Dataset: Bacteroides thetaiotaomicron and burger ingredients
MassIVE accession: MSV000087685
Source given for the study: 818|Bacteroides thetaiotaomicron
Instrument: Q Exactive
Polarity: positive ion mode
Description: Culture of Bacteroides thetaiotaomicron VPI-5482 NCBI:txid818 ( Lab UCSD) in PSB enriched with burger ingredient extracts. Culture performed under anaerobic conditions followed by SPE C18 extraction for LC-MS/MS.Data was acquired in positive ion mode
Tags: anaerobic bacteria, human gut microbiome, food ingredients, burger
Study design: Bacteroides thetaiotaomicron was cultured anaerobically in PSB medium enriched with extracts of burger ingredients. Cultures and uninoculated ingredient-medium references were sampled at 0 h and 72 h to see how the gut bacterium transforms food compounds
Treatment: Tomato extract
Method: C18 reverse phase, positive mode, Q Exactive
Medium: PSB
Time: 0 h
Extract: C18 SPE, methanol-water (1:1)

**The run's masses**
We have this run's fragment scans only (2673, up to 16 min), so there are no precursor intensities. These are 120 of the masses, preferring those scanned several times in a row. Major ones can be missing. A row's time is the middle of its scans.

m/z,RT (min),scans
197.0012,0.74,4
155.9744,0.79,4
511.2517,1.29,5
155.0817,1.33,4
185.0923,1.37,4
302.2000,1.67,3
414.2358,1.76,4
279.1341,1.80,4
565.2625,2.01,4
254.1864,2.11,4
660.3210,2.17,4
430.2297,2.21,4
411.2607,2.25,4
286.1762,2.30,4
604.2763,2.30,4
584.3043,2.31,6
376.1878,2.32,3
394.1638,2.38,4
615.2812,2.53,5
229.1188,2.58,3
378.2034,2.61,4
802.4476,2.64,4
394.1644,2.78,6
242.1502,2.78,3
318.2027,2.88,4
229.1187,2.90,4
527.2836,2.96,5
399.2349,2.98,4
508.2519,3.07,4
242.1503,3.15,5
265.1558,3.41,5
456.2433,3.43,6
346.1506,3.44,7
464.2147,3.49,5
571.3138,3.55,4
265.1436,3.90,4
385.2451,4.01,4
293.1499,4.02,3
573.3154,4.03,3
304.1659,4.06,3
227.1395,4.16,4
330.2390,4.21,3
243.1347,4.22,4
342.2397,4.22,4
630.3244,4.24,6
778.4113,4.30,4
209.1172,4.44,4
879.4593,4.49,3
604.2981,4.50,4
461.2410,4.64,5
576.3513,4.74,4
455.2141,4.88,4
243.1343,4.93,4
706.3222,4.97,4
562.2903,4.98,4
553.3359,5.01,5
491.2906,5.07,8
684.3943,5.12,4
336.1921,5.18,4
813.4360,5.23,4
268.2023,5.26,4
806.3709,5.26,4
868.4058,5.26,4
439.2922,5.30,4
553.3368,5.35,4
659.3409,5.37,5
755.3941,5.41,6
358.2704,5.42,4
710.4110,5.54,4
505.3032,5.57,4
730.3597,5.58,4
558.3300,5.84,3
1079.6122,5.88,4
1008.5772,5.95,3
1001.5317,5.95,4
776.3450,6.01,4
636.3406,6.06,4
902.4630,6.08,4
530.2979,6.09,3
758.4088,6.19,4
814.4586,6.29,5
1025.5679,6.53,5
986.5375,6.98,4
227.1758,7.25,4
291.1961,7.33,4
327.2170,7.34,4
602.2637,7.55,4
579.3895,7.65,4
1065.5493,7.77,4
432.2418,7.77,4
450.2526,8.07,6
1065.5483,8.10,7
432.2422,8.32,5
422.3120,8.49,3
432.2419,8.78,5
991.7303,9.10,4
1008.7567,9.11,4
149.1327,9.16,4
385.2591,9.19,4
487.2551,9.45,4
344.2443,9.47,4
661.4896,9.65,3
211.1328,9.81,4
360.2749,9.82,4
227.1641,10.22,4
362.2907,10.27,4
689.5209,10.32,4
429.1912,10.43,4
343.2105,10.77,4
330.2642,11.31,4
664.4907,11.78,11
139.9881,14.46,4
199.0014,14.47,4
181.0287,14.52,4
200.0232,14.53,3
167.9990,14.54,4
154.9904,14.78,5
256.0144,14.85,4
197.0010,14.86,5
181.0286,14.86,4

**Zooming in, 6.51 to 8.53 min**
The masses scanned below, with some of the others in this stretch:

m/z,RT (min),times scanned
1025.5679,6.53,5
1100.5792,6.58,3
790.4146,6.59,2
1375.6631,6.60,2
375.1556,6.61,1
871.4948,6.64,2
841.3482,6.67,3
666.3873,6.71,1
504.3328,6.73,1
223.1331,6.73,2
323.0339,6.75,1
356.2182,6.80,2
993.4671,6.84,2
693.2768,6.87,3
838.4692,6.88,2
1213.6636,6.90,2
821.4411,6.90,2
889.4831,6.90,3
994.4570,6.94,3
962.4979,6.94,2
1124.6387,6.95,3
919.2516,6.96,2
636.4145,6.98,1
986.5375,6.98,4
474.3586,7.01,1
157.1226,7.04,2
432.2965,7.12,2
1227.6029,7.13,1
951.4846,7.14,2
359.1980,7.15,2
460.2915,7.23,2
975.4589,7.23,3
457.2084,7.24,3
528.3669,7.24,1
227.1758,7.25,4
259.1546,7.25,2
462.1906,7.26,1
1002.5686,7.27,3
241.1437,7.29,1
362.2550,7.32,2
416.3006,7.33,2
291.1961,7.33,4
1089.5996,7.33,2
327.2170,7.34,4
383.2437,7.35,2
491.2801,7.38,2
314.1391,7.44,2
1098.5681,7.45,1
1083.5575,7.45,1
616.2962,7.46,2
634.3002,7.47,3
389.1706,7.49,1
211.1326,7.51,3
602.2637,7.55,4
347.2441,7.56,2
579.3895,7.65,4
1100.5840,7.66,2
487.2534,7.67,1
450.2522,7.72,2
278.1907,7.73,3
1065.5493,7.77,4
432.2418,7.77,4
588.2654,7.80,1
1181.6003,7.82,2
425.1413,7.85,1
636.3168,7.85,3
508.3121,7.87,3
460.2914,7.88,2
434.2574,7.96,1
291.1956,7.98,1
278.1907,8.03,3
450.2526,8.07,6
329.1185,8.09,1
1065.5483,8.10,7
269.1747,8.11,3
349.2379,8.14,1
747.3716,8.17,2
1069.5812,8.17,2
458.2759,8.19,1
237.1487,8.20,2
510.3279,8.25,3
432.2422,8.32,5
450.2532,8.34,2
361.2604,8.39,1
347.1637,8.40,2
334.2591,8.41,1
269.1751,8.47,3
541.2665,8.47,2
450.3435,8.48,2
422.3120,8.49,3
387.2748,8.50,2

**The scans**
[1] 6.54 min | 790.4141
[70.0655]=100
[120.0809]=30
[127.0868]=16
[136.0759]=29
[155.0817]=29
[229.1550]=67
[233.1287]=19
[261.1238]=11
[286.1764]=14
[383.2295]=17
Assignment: Tentatively CCC(C)C(NC(=O)C1CCCN1C(=O)CNC(=O)C1CCCN1C(=O)C(Cc1ccccc1)NC(=O)C1CCCN1C(=O)C(N)Cc1ccc(O)cc1)C(=O)O or a related isomer (C41H55N7O9, [M+H]+). Estimated probability 0.70.
Peaks:
383.2295: C18H31N4O5+
286.1764: C13H24N3O4+
261.1238: C14H17N2O3+
233.1287: C13H17N2O2+
229.1550: C11H21N2O3+
155.0817: C7H11N2O2+
136.0759: C8H10NO+
127.0868: C6H11N2O+
120.0809: C8H10N+
70.0655: C4H8N+

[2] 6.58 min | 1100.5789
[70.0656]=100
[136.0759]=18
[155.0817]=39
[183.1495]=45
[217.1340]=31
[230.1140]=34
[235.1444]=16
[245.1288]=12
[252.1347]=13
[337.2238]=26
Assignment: Tentatively CCC(C)C(NC(=O)C1CCCN1C(=O)CNC(=O)C1CCCN1C(=O)C(Cc1ccccc1)NC(=O)C1CCCN1C(=O)C(Cc1ccc(O)cc1)NC(=O)C(N)C(C)C)C(=O)N1CCCC1C(=O)NC(CC(N)=O)C(=O)O or a related isomer (C55H77N11O13, [M+H]+). Estimated probability 0.56.
Peaks:
337.2238: C17H29N4O3+
252.1347: C12H18N3O3+
245.1288: C14H17N2O2+
235.1444: C13H19N2O2+
230.1140: C9H16N3O4+
217.1340: C13H17N2O+
183.1495: C10H19N2O+
155.0817: C7H11N2O2+
136.0759: C8H10NO+
70.0656: C4H8N+

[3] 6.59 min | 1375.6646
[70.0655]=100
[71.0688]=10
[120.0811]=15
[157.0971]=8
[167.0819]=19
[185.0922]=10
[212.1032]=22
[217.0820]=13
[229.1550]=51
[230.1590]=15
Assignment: Fragments with one fitting formula: 167.0819 C8H11N2O2+, 157.0971 C7H13N2O2+, 120.0811 C8H10N+, 70.0655 C4H8N+. Formula: undetermined. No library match.

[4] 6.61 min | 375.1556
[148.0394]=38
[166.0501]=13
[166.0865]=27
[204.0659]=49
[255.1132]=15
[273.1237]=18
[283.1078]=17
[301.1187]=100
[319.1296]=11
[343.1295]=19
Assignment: C19H23N2O6+; most likely C19H22N2O6 as [M+H]+. No structure assigned. Estimated probability 0.86.
Peaks:
343.1295: C18H19N2O5+ loss of CH4O
319.1296: C16H19N2O5+ loss of C3H4O
301.1187: C16H17N2O4+ loss of C3H6O2
283.1078: C16H15N2O3+ loss of C3H8O3
273.1237: C15H17N2O3+
255.1132: C15H15N2O2+
204.0659: C11H10NO3+
166.0865: C9H12NO2+
166.0501: C8H8NO3+
148.0394: C8H6NO2+

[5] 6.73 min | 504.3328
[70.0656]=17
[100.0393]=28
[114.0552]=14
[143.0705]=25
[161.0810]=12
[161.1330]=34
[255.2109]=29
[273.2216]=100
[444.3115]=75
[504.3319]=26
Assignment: Composition C29H46NO6+; not identified further. Estimated probability 1.00. Likely class: Steroids and steroid derivatives.
Peaks:
504.3319: C29H46NO6+ precursor
444.3115: C27H42NO4+ loss of C2H4O2
273.2216: C19H29O+
255.2109: C19H27+
161.1330: C12H17+
161.0810: C7H13O4+
143.0705: C7H11O3+
114.0552: C5H8NO2+
100.0393: C4H6NO2+
70.0656: C4H8N+

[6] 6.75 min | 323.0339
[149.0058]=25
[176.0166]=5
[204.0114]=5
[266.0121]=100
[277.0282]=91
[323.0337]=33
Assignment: C13H11N2O6S+; most likely C13H10N2O6S as [M+H]+. No structure assigned. Estimated probability 1.00. Likely class: Carboxylic acids and derivatives.
Peaks:
323.0337: C13H11N2O6S+ precursor
277.0282: C12H9N2O4S+ loss of CH2O2
266.0121: C11H8NO5S+ loss of C2H3NO
204.0114: C10H6NO2S+
176.0166: C9H6NOS+
149.0058: C8H5OS+

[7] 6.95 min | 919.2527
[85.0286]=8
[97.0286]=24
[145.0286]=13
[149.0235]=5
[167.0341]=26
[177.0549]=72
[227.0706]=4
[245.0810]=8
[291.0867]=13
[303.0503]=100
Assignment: Composition C42H47O23+; not identified further. Estimated probability 1.00. Likely class: Flavonoids.
Peaks:
303.0503: C15H11O7+
291.0867: C15H15O6+
245.0810: C14H13O4+
227.0706: C14H11O3+
177.0549: C10H9O3+
167.0341: C8H7O4+
149.0235: C8H5O3+
145.0286: C9H5O2+
97.0286: C5H5O2+
85.0286: C4H5O2+

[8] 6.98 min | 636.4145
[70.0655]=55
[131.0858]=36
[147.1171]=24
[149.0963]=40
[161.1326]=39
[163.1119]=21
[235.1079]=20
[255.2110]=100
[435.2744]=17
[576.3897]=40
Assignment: C35H58NO9+; most likely C35H57NO9 as [M+H]+. No structure assigned. Estimated probability 0.91. Likely class: Steroids and steroid derivatives.
Peaks:
576.3897: C33H54NO7+ loss of C2H4O2
435.2744: C25H39O6+
255.2110: C19H27+
163.1119: C11H15O+
161.1326: C12H17+
149.0963: C10H13O+
147.1171: C11H15+
131.0858: C10H11+
70.0655: C4H8N+
Chance of each structure for C35H57NO9 [M+H]+:
CC(=O)OC1CC(C)CNC12OC1CC3C4CCC5CC(OC6OC(CO)C(O)C(O)C6O)CCC5(C)C4CCC3(C)C1C2C (in silico) (18%)
something else (82%)

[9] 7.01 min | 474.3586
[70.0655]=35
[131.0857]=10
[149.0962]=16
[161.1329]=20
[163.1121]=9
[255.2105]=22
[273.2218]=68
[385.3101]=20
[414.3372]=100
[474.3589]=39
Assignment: Ion formula probably C29H48NO4+. Estimated probability 0.80.
Peaks:
474.3589: C29H48NO4+ precursor
414.3372: C27H44NO2+ loss of C2H4O2
385.3101: C26H41O2+ loss of C3H7NO2
273.2218: C19H29O+
255.2105: C19H27+
163.1121: C11H15O+
161.1329: C12H17+
149.0962: C10H13O+
131.0857: C10H11+
70.0655: C4H8N+

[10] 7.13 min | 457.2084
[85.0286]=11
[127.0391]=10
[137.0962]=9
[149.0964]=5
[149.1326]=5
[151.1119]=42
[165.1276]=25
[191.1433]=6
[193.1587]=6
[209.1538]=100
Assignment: Composition C22H33O10+; not identified further. Estimated probability 0.99. Likely class: Fatty Acyls.
Peaks:
209.1538: C13H21O2+
193.1587: C13H21O+
191.1433: C13H19O+
165.1276: C11H17O+
151.1119: C10H15O+
149.1326: C11H17+
149.0964: C10H13O+
137.0962: C9H13O+
127.0391: C6H7O3+
85.0286: C4H5O2+

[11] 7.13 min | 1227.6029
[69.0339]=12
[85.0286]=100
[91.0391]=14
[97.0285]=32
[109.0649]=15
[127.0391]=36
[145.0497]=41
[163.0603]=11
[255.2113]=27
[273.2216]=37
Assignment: Composition C57H95O28+; not identified further. Estimated probability 0.97. Likely class: Steroids and steroid derivatives.
Peaks:
273.2216: C19H29O+
255.2113: C19H27+
163.0603: C6H11O5+
145.0497: C6H9O4+
127.0391: C6H7O3+
109.0649: C7H9O+
97.0285: C5H5O2+
91.0391: C3H7O3+
85.0286: C4H5O2+
69.0339: C4H5O+

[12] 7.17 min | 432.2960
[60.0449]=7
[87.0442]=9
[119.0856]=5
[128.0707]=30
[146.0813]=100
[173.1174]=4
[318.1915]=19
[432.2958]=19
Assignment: Ion formula probably C22H42NO7+. Estimated probability 0.76.
Peaks:
432.2958: C22H42NO7+ precursor
318.1915: C15H28NO6+
173.1174: C9H17O3+
146.0813: C6H12NO3+
128.0707: C6H10NO2+
119.0856: C9H11+
87.0442: C4H7O2+
60.0449: C2H6NO+

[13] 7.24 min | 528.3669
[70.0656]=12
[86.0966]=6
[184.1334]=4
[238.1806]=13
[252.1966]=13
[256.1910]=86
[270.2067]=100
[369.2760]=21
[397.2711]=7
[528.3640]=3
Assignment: Fragments with one fitting formula: 86.0966 C5H12N+, 70.0656 C4H8N+. Tentative formulas, best first: C25H55NO8P+, score 0.35. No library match.

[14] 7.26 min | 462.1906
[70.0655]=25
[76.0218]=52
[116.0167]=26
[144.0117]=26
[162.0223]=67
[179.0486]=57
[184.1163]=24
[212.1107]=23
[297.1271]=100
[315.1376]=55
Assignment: C19H32N3O8S+; most likely C19H31N3O8S as [M+H]+. No structure assigned. Estimated probability 0.91. Likely class: Carboxylic acids and derivatives.
Peaks:
315.1376: C14H23N2O4S+
297.1271: C14H21N2O3S+
212.1107: C11H18NOS+
184.1163: C10H18NS+
162.0223: C5H8NO3S+
144.0117: C5H6NO2S+
116.0167: C4H6NOS+
76.0218: C2H6NS+
70.0655: C4H8N+
Chance of each structure for C19H31N3O8S [M+H]+:
CCCCCC(O)C=C(C=O)NC(CCC(=O)NC(CS)C(=O)NCC(=O)O)C(=O)O (18%)
something else (82%)

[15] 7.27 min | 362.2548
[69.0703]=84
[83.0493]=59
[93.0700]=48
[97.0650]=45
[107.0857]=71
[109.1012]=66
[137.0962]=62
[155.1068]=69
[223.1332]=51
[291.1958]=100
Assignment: C18H36NO6+; most likely C18H32O6 as [M+NH4]+. No structure assigned. Estimated probability 0.99.
Peaks:
291.1958: C18H27O3+
155.1068: C9H15O2+
137.0962: C9H13O+
109.1012: C8H13+
107.0857: C8H11+
97.0650: C6H9O+
93.0700: C7H9+
83.0493: C5H7O+
69.0703: C5H9+
Chance of each structure for C18H32O6 [M+NH4]+:
delta14-9-PhytoF, CCC(O)C=CC(O)C1CC(O)C(CCCCCCCC(=O)O)O1 (5%)
delta10-13-PhytoF, CCC1OC(C(O)C=CC(O)CCCCCCCC(=O)O)CC1O (4%)
delta14-10-PhytoF, CCC(O)C=CC1OC(C(O)CCCCCCCC(=O)O)CC1O (4%)
FA 18:2+4O, CCC(O)C1CC(O)C(C=CC(O)CCCCCCCC(=O)O)O1 (3%)
something else (84%)

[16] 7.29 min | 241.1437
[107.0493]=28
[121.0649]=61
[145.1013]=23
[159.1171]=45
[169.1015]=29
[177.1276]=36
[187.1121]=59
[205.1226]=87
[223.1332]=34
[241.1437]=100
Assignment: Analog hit: Isolactarorufin | CC1(C)CC2C(C1)C(C)(O)C13CC1(COC3=O)C2O | [M+H]+ | delta -26.0157 | -C2H2. Likely C13H20O4, observed as [M+H]+. The formula is firmer than the structure.
Peaks:
241.1437: C13H21O4+ precursor
223.1332: C13H19O3+ loss of H2O
205.1226: C13H17O2+ loss of 2 H2O
187.1121: C13H15O+ loss of 3 H2O
177.1276: C12H17O+ loss of CH2O2 + H2O
169.1015: C13H13+
159.1171: C12H15+
145.1013: C11H13+
121.0649: C8H9O+
107.0493: C7H7O+

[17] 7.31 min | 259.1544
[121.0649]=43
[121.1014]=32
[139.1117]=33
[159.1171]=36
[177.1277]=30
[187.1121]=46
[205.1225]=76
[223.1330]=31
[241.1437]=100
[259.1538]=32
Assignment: C13H23O5+; most likely C13H22O5 as [M+H]+. No structure assigned. Estimated probability 0.98.
Peaks:
259.1538: C13H23O5+ precursor
241.1437: C13H21O4+ loss of H2O
223.1330: C13H19O3+ loss of 2 H2O
205.1225: C13H17O2+ loss of 3 H2O
187.1121: C13H15O+
177.1277: C12H17O+
159.1171: C12H15+
139.1117: C9H15O+
121.1014: C9H13+
121.0649: C8H9O+
Chance of each structure for C13H22O5 [M+H]+:
O=C(O)CCCCCCCCC(=O)CCC(=O)O (in silico) (12%)
7-oxotridecanedioic acid, O=C(O)CCCCCC(=O)CCCCCC(=O)O (4%)
something else (84%)

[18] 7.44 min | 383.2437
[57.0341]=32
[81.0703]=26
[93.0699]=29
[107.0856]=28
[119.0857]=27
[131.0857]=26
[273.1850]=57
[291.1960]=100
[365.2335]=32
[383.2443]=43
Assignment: Precursor ion composition C21H35O6+; no structure assigned.
Peaks:
383.2443: C21H35O6+ precursor
365.2335: C21H33O5+ loss of H2O
291.1960: C18H27O3+ loss of C3H8O3
273.1850: C18H25O2+
131.0857: C10H11+
119.0857: C9H11+
107.0856: C8H11+
93.0699: C7H9+
81.0703: C6H9+
57.0341: C3H5O+

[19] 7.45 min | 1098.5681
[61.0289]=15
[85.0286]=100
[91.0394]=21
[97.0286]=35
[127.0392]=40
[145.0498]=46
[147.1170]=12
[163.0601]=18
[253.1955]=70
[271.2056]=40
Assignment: C51H88NO24+; most likely C51H84O24 as [M+NH4]+. No structure assigned. Estimated probability 0.97. Likely class: Steroids and steroid derivatives.
Peaks:
271.2056: C19H27O+
253.1955: C19H25+
163.0601: C6H11O5+
147.1170: C11H15+
145.0498: C6H9O4+
127.0392: C6H7O3+
97.0286: C5H5O2+
91.0394: C3H7O3+
85.0286: C4H5O2+
61.0289: C2H5O2+

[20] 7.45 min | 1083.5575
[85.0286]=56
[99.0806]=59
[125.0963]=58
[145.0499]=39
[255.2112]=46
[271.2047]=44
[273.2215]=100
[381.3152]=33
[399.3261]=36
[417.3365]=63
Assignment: Tentatively CC(CCC1(O)OC2CC3C4CCC5CC(OC6OC(CO)C(OC7OC(CO)C(O)C(O)C7O)C(O)C6OC6OC(CO)C(O)C(O)C6O)CCC5(C)C4CCC3(C)C2C1C)COC1OC(CO)C(O)C(O)C1O or a related isomer (C51H86O24, [M+H]+). Estimated probability 0.52. Likely class: Steroids and steroid derivatives.
Peaks:
417.3365: C27H45O3+
399.3261: C27H43O2+
381.3152: C27H41O+
273.2215: C19H29O+
255.2112: C19H27+
145.0499: C6H9O4+
125.0963: C8H13O+
99.0806: C6H11O+
85.0286: C4H5O2+
Chance of each structure for C51H86O24 [M+H]+:
CC(CCC1(O)OC2CC3C4CCC5CC(OC6OC(CO)C(OC7OC(CO)C(O)C(O)C7O)C(O)C6OC6OC(CO)C(O)C(O)C6O)CCC5(C)C4CCC3(C)C2C1C)COC1OC(CO)C(O)C(O)C1O (14%)
something else (86%)

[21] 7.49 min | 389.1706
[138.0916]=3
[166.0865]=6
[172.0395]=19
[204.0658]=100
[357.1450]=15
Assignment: C20H25N2O6+; most likely C20H24N2O6 as [M+H]+. No structure assigned. Estimated probability 0.74.
Peaks:
357.1450: C19H21N2O5+ loss of CH4O
204.0658: C11H10NO3+
172.0395: C10H6NO2+
166.0865: C9H12NO2+

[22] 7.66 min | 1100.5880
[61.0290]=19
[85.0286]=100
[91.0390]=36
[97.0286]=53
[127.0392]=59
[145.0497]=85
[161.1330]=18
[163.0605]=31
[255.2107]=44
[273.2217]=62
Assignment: Composition C51H90NO24+; not identified further. Estimated probability 0.97.
Peaks:
273.2217: C19H29O+
255.2107: C19H27+
163.0605: C6H11O5+
161.1330: C12H17+
145.0497: C6H9O4+
127.0392: C6H7O3+
97.0286: C5H5O2+
91.0390: C3H7O3+
85.0286: C4H5O2+
61.0290: C2H5O2+

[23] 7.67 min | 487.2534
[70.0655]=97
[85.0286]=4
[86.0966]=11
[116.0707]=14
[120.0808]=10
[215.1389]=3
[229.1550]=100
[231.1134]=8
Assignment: Composition C25H35N4O6+; not identified further. Estimated probability 0.99.
Peaks:
231.1134: C13H15N2O2+
229.1550: C11H21N2O3+
120.0808: C8H10N+
116.0707: C5H10NO2+
86.0966: C5H12N+
85.0286: C4H5O2+
70.0655: C4H8N+

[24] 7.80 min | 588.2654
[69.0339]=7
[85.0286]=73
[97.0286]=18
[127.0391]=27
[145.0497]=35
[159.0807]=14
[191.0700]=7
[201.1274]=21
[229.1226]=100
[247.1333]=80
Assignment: C27H42NO13+; most likely C27H38O13 as [M+NH4]+. No structure assigned. Estimated probability 0.99.
Peaks:
247.1333: C15H19O3+
229.1226: C15H17O2+
201.1274: C14H17O+
191.0700: C11H11O3+
159.0807: C11H11O+
145.0497: C6H9O4+
127.0391: C6H7O3+
97.0286: C5H5O2+
85.0286: C4H5O2+
69.0339: C4H5O+

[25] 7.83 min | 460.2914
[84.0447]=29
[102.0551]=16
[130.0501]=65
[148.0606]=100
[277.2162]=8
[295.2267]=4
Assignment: C23H42NO8+; most likely C23H41NO8 as [M+H]+. No structure assigned. Estimated probability 0.94. Likely class: Carboxylic acids and derivatives.
Peaks:
277.2162: C18H29O2+
148.0606: C5H10NO4+
130.0501: C5H8NO3+
102.0551: C4H8NO2+
84.0447: C4H6NO+

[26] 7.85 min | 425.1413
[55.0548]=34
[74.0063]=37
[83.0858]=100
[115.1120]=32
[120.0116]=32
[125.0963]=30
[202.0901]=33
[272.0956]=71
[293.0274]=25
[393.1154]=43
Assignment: C16H29N2O7S2+; most likely C16H28N2O7S2 as [M+H]+. No structure assigned. Estimated probability 0.97.
Peaks:
393.1154: C15H25N2O6S2+ loss of CH4O
293.0274: C9H13N2O5S2+
272.0956: C12H18NO4S+
202.0901: C9H16NO2S+
125.0963: C8H13O+
120.0116: C3H6NO2S+
115.1120: C7H15O+
83.0858: C6H11+
74.0063: C2H4NS+
55.0548: C4H7+

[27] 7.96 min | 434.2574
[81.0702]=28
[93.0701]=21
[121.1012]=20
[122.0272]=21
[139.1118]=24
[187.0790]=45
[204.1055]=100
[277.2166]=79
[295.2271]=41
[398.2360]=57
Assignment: C21H40NO6S+; most likely C21H39NO6S as [M+H]+. No structure assigned. Estimated probability 0.96.
Peaks:
398.2360: C21H36NO4S+ loss of 2 H2O
295.2271: C18H31O3+
277.2166: C18H29O2+
204.1055: C9H18NO2S+
187.0790: C9H15O2S+
139.1118: C9H15O+
122.0272: C3H8NO2S+
121.1012: C9H13+
93.0701: C7H9+
81.0702: C6H9+

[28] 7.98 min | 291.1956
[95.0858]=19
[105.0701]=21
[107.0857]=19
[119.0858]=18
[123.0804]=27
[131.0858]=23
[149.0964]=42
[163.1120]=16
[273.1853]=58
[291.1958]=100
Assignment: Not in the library, but it fragments like 8-[3-oxo-2-[(E)-pent-2-enyl]cyclopenten-1-yl]octanoic acid (CCC=CCC1=C(CCCCCCCC(=O)O)CCC1=O) offset by -2.0157 = -H2. Formula C18H26O3, [M+H]+. Likely change: two fewer hydrogens (one more ring or double bond). Treat the relationship as a lead only.
Peaks:
291.1958: C18H27O3+ precursor
273.1853: C18H25O2+ loss of H2O
163.1120: C11H15O+
149.0964: C10H13O+
131.0858: C10H11+
123.0804: C8H11O+
119.0858: C9H11+
107.0857: C8H11+
105.0701: C8H9+
95.0858: C7H11+

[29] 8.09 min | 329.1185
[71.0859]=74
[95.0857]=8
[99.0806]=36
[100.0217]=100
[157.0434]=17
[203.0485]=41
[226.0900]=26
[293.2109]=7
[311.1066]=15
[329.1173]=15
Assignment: C14H21N2O5S+; most likely C14H20N2O5S as [M+H]+. No structure assigned. Estimated probability 0.78.
Peaks:
329.1173: C14H21N2O5S+ precursor
311.1066: C14H19N2O4S+ loss of H2O
226.0900: C11H16NO2S+
203.0485: C7H11N2O3S+
157.0434: C6H9N2OS+
100.0217: C4H6NS+
99.0806: C6H11O+
95.0857: C7H11+
71.0859: C5H11+

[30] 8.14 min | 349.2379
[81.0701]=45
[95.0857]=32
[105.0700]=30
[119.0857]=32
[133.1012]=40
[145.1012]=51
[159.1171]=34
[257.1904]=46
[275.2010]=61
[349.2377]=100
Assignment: Composition C21H33O4+; not identified further. Estimated probability 1.00.
Peaks:
349.2377: C21H33O4+ precursor
275.2010: C18H27O2+ loss of C3H6O2
257.1904: C18H25O+ loss of C3H8O3
159.1171: C12H15+
145.1012: C11H13+
133.1012: C10H13+
119.0857: C9H11+
105.0700: C8H9+
95.0857: C7H11+
81.0701: C6H9+

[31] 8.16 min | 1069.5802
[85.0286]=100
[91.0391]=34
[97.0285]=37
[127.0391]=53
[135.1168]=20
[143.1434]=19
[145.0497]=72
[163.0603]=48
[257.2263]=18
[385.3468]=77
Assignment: Composition C51H89O23+; not identified further. Estimated probability 0.99. Likely class: Steroids and steroid derivatives.
Peaks:
385.3468: C27H45O+
257.2263: C19H29+
163.0603: C6H11O5+
145.0497: C6H9O4+
143.1434: C9H19O+
135.1168: C10H15+
127.0391: C6H7O3+
97.0285: C5H5O2+
91.0391: C3H7O3+
85.0286: C4H5O2+

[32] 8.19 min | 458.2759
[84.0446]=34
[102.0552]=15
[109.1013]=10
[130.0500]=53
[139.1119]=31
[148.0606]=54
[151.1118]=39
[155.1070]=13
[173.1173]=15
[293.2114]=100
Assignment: C23H40NO8+; most likely C23H39NO8 as [M+H]+. No structure assigned. Estimated probability 0.95. Likely class: Carboxylic acids and derivatives.
Peaks:
293.2114: C18H29O3+
173.1173: C9H17O3+
155.1070: C9H15O2+
151.1118: C10H15O+
148.0606: C5H10NO4+
139.1119: C9H15O+
130.0500: C5H8NO3+
109.1013: C8H13+
102.0552: C4H8NO2+
84.0446: C4H6NO+

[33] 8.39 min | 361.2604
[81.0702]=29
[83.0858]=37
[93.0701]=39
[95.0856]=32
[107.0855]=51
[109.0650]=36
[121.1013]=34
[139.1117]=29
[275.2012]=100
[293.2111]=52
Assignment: C19H37O6+; most likely C19H36O6 as [M+H]+. No structure assigned. Estimated probability 0.98.
Peaks:
293.2111: C18H29O3+
275.2012: C18H27O2+
139.1117: C9H15O+
121.1013: C9H13+
109.0650: C7H9O+
107.0855: C8H11+
95.0856: C7H11+
93.0701: C7H9+
83.0858: C6H11+
81.0702: C6H9+

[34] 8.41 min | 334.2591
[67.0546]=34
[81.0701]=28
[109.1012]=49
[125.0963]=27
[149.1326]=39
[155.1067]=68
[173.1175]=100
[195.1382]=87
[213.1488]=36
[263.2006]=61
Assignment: Composition C17H36NO5+; not identified further. Estimated probability 0.99.
Peaks:
263.2006: C17H27O2+
173.1175: C9H17O3+
155.1067: C9H15O2+
149.1326: C11H17+
125.0963: C8H13O+
109.1012: C8H13+
81.0701: C6H9+
67.0546: C5H7+

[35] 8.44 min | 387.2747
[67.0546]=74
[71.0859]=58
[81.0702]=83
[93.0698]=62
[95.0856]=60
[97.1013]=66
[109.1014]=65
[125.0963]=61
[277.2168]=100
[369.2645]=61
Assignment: C21H39O6+; most likely C21H38O6 as [M+H]+. No structure assigned. Estimated probability 0.76.
Peaks:
369.2645: C21H37O5+ loss of H2O
277.2168: C18H29O2+
125.0963: C8H13O+
109.1014: C8H13+
97.1013: C7H13+
95.0856: C7H11+
93.0698: C7H9+
81.0702: C6H9+
71.0859: C5H11+
67.0546: C5H7+

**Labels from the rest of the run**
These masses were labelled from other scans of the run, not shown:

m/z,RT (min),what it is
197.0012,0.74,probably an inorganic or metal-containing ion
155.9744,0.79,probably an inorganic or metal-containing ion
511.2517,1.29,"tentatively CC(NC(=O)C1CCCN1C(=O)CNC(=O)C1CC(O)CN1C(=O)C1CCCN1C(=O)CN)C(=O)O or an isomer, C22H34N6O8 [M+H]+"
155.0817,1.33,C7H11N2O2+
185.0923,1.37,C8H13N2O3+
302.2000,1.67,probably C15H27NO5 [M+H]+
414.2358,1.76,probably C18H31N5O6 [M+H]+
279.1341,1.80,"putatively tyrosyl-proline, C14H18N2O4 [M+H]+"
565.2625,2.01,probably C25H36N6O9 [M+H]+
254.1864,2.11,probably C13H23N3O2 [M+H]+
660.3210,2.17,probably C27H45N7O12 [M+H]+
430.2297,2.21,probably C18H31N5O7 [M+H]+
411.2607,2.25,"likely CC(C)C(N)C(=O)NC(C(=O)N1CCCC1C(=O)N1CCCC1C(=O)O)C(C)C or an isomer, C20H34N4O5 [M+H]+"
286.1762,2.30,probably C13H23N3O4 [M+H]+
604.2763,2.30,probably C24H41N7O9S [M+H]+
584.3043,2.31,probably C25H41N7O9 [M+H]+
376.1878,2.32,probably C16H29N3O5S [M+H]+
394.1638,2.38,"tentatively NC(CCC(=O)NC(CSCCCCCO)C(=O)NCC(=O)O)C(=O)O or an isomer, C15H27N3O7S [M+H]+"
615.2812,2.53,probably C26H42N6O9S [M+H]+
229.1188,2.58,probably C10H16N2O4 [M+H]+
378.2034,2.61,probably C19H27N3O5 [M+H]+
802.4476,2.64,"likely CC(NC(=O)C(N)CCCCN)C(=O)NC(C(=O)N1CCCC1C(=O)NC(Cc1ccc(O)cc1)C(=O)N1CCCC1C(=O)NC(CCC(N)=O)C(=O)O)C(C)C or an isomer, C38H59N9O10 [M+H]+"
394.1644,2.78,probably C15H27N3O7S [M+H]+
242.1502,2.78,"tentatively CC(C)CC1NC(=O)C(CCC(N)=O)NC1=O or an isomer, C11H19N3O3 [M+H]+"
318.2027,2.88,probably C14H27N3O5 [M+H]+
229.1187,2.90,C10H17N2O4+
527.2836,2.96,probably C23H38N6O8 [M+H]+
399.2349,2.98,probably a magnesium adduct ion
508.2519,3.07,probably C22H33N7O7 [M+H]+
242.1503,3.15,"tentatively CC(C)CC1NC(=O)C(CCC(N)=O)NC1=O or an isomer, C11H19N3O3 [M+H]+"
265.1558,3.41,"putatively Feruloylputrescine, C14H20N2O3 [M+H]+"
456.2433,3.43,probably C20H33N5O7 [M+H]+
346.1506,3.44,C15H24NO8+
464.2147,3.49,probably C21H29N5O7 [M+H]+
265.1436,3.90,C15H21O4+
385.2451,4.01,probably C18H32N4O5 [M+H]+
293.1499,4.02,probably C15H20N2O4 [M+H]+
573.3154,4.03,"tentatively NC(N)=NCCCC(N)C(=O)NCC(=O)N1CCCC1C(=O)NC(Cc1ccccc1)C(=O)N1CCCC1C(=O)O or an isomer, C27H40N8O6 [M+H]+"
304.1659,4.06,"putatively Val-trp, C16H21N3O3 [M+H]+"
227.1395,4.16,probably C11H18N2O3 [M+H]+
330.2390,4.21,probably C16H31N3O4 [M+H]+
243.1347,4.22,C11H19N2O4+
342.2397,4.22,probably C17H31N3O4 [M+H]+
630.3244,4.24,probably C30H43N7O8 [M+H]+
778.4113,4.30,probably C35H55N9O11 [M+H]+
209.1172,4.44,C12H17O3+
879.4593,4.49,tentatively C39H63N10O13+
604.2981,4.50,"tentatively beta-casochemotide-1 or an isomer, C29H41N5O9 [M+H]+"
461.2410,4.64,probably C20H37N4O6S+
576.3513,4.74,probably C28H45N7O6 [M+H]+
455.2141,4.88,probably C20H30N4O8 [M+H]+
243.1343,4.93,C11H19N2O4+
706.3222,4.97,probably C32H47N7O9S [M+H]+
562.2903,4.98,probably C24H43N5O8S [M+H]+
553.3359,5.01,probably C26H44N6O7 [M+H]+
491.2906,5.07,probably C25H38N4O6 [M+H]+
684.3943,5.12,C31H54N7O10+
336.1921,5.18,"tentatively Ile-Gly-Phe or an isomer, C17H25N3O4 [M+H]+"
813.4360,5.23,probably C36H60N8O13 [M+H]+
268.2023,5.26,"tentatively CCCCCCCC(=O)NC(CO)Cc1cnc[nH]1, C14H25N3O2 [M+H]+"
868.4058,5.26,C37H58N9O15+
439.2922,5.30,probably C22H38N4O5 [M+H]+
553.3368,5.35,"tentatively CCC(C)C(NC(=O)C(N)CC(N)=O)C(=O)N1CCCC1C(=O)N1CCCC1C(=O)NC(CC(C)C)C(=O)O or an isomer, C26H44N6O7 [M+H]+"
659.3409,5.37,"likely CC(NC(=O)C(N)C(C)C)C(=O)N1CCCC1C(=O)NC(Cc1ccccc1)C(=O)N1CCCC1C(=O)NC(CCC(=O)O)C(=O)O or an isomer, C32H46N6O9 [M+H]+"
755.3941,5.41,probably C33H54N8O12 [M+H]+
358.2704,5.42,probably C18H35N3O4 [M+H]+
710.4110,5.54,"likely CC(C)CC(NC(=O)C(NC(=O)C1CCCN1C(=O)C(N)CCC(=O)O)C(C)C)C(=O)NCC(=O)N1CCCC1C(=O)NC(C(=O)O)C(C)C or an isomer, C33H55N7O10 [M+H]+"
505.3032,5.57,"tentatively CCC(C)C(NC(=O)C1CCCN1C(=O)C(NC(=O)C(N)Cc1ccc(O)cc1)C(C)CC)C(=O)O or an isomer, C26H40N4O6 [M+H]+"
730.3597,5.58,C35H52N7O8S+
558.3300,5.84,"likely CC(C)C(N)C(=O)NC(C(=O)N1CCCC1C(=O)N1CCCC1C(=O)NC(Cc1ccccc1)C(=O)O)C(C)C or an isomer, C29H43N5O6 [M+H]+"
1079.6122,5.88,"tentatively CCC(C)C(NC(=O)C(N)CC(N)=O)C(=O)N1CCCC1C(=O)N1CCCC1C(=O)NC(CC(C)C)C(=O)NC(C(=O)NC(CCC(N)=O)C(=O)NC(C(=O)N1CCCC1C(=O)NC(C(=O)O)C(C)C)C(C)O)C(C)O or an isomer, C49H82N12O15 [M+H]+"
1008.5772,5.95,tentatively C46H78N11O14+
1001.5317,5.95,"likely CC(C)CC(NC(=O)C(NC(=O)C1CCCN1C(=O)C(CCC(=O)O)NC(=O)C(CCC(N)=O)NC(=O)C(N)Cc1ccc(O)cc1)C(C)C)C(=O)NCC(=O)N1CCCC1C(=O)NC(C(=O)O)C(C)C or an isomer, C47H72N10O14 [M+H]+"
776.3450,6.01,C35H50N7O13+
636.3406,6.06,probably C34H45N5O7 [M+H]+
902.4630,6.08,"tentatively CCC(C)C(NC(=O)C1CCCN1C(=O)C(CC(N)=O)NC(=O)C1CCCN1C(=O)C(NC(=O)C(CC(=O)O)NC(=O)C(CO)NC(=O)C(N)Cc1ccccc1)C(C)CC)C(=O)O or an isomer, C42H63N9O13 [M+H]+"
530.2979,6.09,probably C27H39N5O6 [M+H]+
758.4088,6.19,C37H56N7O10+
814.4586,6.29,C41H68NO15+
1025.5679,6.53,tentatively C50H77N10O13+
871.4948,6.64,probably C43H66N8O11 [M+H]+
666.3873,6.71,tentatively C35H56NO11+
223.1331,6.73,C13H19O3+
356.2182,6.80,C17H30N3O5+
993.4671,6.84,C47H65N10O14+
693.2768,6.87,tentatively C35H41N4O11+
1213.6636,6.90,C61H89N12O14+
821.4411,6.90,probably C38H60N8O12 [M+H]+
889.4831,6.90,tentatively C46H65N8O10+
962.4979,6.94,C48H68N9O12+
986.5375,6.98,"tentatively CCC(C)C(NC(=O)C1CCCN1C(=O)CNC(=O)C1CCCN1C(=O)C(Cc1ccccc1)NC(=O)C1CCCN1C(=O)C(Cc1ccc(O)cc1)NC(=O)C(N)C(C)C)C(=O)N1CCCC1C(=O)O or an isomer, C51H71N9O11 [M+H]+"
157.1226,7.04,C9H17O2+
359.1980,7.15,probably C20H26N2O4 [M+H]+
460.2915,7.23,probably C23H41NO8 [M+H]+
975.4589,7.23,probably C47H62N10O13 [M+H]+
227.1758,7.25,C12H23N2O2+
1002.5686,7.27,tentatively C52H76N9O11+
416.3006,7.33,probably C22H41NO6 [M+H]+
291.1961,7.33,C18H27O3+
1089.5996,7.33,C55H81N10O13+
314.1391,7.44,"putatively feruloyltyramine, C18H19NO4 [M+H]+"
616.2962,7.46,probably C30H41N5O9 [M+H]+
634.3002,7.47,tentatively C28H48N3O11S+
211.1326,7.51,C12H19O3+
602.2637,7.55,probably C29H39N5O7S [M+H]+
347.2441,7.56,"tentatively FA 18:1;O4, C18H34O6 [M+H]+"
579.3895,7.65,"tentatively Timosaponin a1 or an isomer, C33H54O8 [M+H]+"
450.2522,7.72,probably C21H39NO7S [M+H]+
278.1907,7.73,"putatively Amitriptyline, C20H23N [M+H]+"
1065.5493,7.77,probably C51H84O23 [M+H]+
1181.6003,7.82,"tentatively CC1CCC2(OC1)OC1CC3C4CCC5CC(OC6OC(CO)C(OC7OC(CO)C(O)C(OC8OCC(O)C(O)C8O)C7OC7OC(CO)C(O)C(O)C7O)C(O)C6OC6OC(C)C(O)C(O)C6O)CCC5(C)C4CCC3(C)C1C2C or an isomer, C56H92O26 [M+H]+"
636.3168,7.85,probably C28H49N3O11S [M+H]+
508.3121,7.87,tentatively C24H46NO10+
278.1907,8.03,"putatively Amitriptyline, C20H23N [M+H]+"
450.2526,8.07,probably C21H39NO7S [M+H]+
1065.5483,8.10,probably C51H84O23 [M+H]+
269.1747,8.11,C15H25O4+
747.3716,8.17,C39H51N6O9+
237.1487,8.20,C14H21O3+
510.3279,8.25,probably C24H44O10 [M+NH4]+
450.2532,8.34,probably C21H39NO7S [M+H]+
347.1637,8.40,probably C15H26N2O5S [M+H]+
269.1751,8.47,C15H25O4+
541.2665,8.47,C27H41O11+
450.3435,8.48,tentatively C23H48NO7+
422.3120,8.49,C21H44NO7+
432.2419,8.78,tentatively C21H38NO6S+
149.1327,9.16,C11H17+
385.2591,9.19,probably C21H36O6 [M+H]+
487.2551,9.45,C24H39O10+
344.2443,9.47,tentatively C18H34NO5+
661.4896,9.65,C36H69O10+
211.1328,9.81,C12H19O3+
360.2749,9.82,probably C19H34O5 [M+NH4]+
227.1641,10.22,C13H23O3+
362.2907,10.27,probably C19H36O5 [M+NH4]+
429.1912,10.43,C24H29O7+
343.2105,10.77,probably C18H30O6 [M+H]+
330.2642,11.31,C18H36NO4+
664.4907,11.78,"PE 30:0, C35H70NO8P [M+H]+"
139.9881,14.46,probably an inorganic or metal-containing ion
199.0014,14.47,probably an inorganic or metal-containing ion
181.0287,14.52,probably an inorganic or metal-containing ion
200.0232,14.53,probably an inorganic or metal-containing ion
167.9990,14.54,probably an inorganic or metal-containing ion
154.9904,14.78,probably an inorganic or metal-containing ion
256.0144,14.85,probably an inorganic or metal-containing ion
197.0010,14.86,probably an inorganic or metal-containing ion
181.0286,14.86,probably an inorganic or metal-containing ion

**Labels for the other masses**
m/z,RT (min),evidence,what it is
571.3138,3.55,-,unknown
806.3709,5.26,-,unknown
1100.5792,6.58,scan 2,"tentatively CCC(C)C(NC(=O)C1CCCN1C(=O)CNC(=O)C1CCCN1C(=O)C(Cc1ccccc1)NC(=O)C1CCCN1C(=O)C(Cc1ccc(O)cc1)NC(=O)C(N)C(C)C)C(=O)N1CCCC1C(=O)NC(CC(N)=O)C(=O)O or an isomer, C55H77N11O13 [M+H]+"
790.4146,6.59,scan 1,"tentatively CCC(C)C(NC(=O)C1CCCN1C(=O)CNC(=O)C1CCCN1C(=O)C(Cc1ccccc1)NC(=O)C1CCCN1C(=O)C(N)Cc1ccc(O)cc1)C(=O)O or an isomer, C41H55N7O9 [M+H]+"
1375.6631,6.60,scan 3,unknown
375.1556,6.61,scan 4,probably C19H22N2O6 [M+H]+
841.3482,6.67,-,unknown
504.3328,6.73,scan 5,C29H46NO6+
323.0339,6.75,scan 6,probably C13H10N2O6S [M+H]+
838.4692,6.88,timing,probably [M+NH4]+ of the molecule that gives 821.4411 (C38H60N8O12)
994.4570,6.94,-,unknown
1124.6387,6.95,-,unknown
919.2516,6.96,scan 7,C42H47O23+
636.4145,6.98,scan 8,probably C35H57NO9 [M+H]+
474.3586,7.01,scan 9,tentatively C29H48NO4+
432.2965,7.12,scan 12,tentatively C22H42NO7+
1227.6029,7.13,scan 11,C57H95O28+
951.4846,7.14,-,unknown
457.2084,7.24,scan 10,C22H33O10+
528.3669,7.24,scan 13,unknown
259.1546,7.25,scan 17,probably C13H22O5 [M+H]+
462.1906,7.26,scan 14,probably C19H31N3O8S [M+H]+
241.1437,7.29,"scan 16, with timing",probably [M+H-H2O]+ of the molecule that gives 259.1546 (C13H22O5)
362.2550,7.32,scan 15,probably C18H32O6 [M+NH4]+
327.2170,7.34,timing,probably [M+H-H2O]+ of the molecule that gives 362.2550 (C18H32O6)
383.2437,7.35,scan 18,C21H35O6+
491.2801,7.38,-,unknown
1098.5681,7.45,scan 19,probably C51H84O24 [M+NH4]+
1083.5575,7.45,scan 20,"tentatively CC(CCC1(O)OC2CC3C4CCC5CC(OC6OC(CO)C(OC7OC(CO)C(O)C(O)C7O)C(O)C6OC6OC(CO)C(O)C(O)C6O)CCC5(C)C4CCC3(C)C2C1C)COC1OC(CO)C(O)C(O)C1O or an isomer, C51H86O24 [M+H]+"
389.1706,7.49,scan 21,probably C20H24N2O6 [M+H]+
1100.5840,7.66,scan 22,C51H90NO24+
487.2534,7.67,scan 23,C25H35N4O6+
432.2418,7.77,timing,probably [M+H-H2O]+ of the molecule that gives 450.2522 (C21H39NO7S)
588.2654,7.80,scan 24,probably C27H38O13 [M+NH4]+
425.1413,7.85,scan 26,probably C16H28N2O7S2 [M+H]+
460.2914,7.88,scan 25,probably C23H41NO8 [M+H]+
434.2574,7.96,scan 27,probably C21H39NO6S [M+H]+
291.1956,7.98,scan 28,probably C18H26O3 [M+H]+
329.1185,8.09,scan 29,probably C14H20N2O5S [M+H]+
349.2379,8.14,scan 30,C21H33O4+
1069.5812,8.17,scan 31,C51H89O23+
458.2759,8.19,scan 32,probably C23H39NO8 [M+H]+
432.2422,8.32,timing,probably [M+H-H2O]+ of the molecule that gives 450.2532 (C21H39NO7S)
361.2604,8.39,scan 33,probably C19H36O6 [M+H]+
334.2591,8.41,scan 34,C17H36NO5+
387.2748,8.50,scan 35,probably C21H38O6 [M+H]+
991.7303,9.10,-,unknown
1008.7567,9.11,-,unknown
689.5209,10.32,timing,probably [2M+H]+ of the molecule that gives 362.2907 (C19H36O5)

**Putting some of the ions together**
- At 6.90 min, 2 masses probably come from one molecule, C38H60N8O12: 821.4411 [M+H]+ and 838.4692 [M+NH4]+.
- At 7.25 min, 2 masses probably come from one molecule, C13H22O5: 259.1546 [M+H]+ and 241.1437 [M+H-H2O]+.
- At 7.32 min, 2 masses probably come from one molecule, C18H32O6: 362.2550 [M+NH4]+ and 327.2170 [M+H-H2O]+.
- At 7.72 min, 2 masses probably come from one molecule, C21H39NO7S: 450.2522 [M+H]+ and 432.2418 [M+H-H2O]+.
- At 8.34 min, 2 masses probably come from one molecule, C21H39NO7S: 450.2532 [M+H]+ and 432.2422 [M+H-H2O]+.
- At 10.27 min, 2 masses probably come from one molecule, C19H36O5: 362.2907 [M+NH4]+ and 689.5209 [2M+H]+.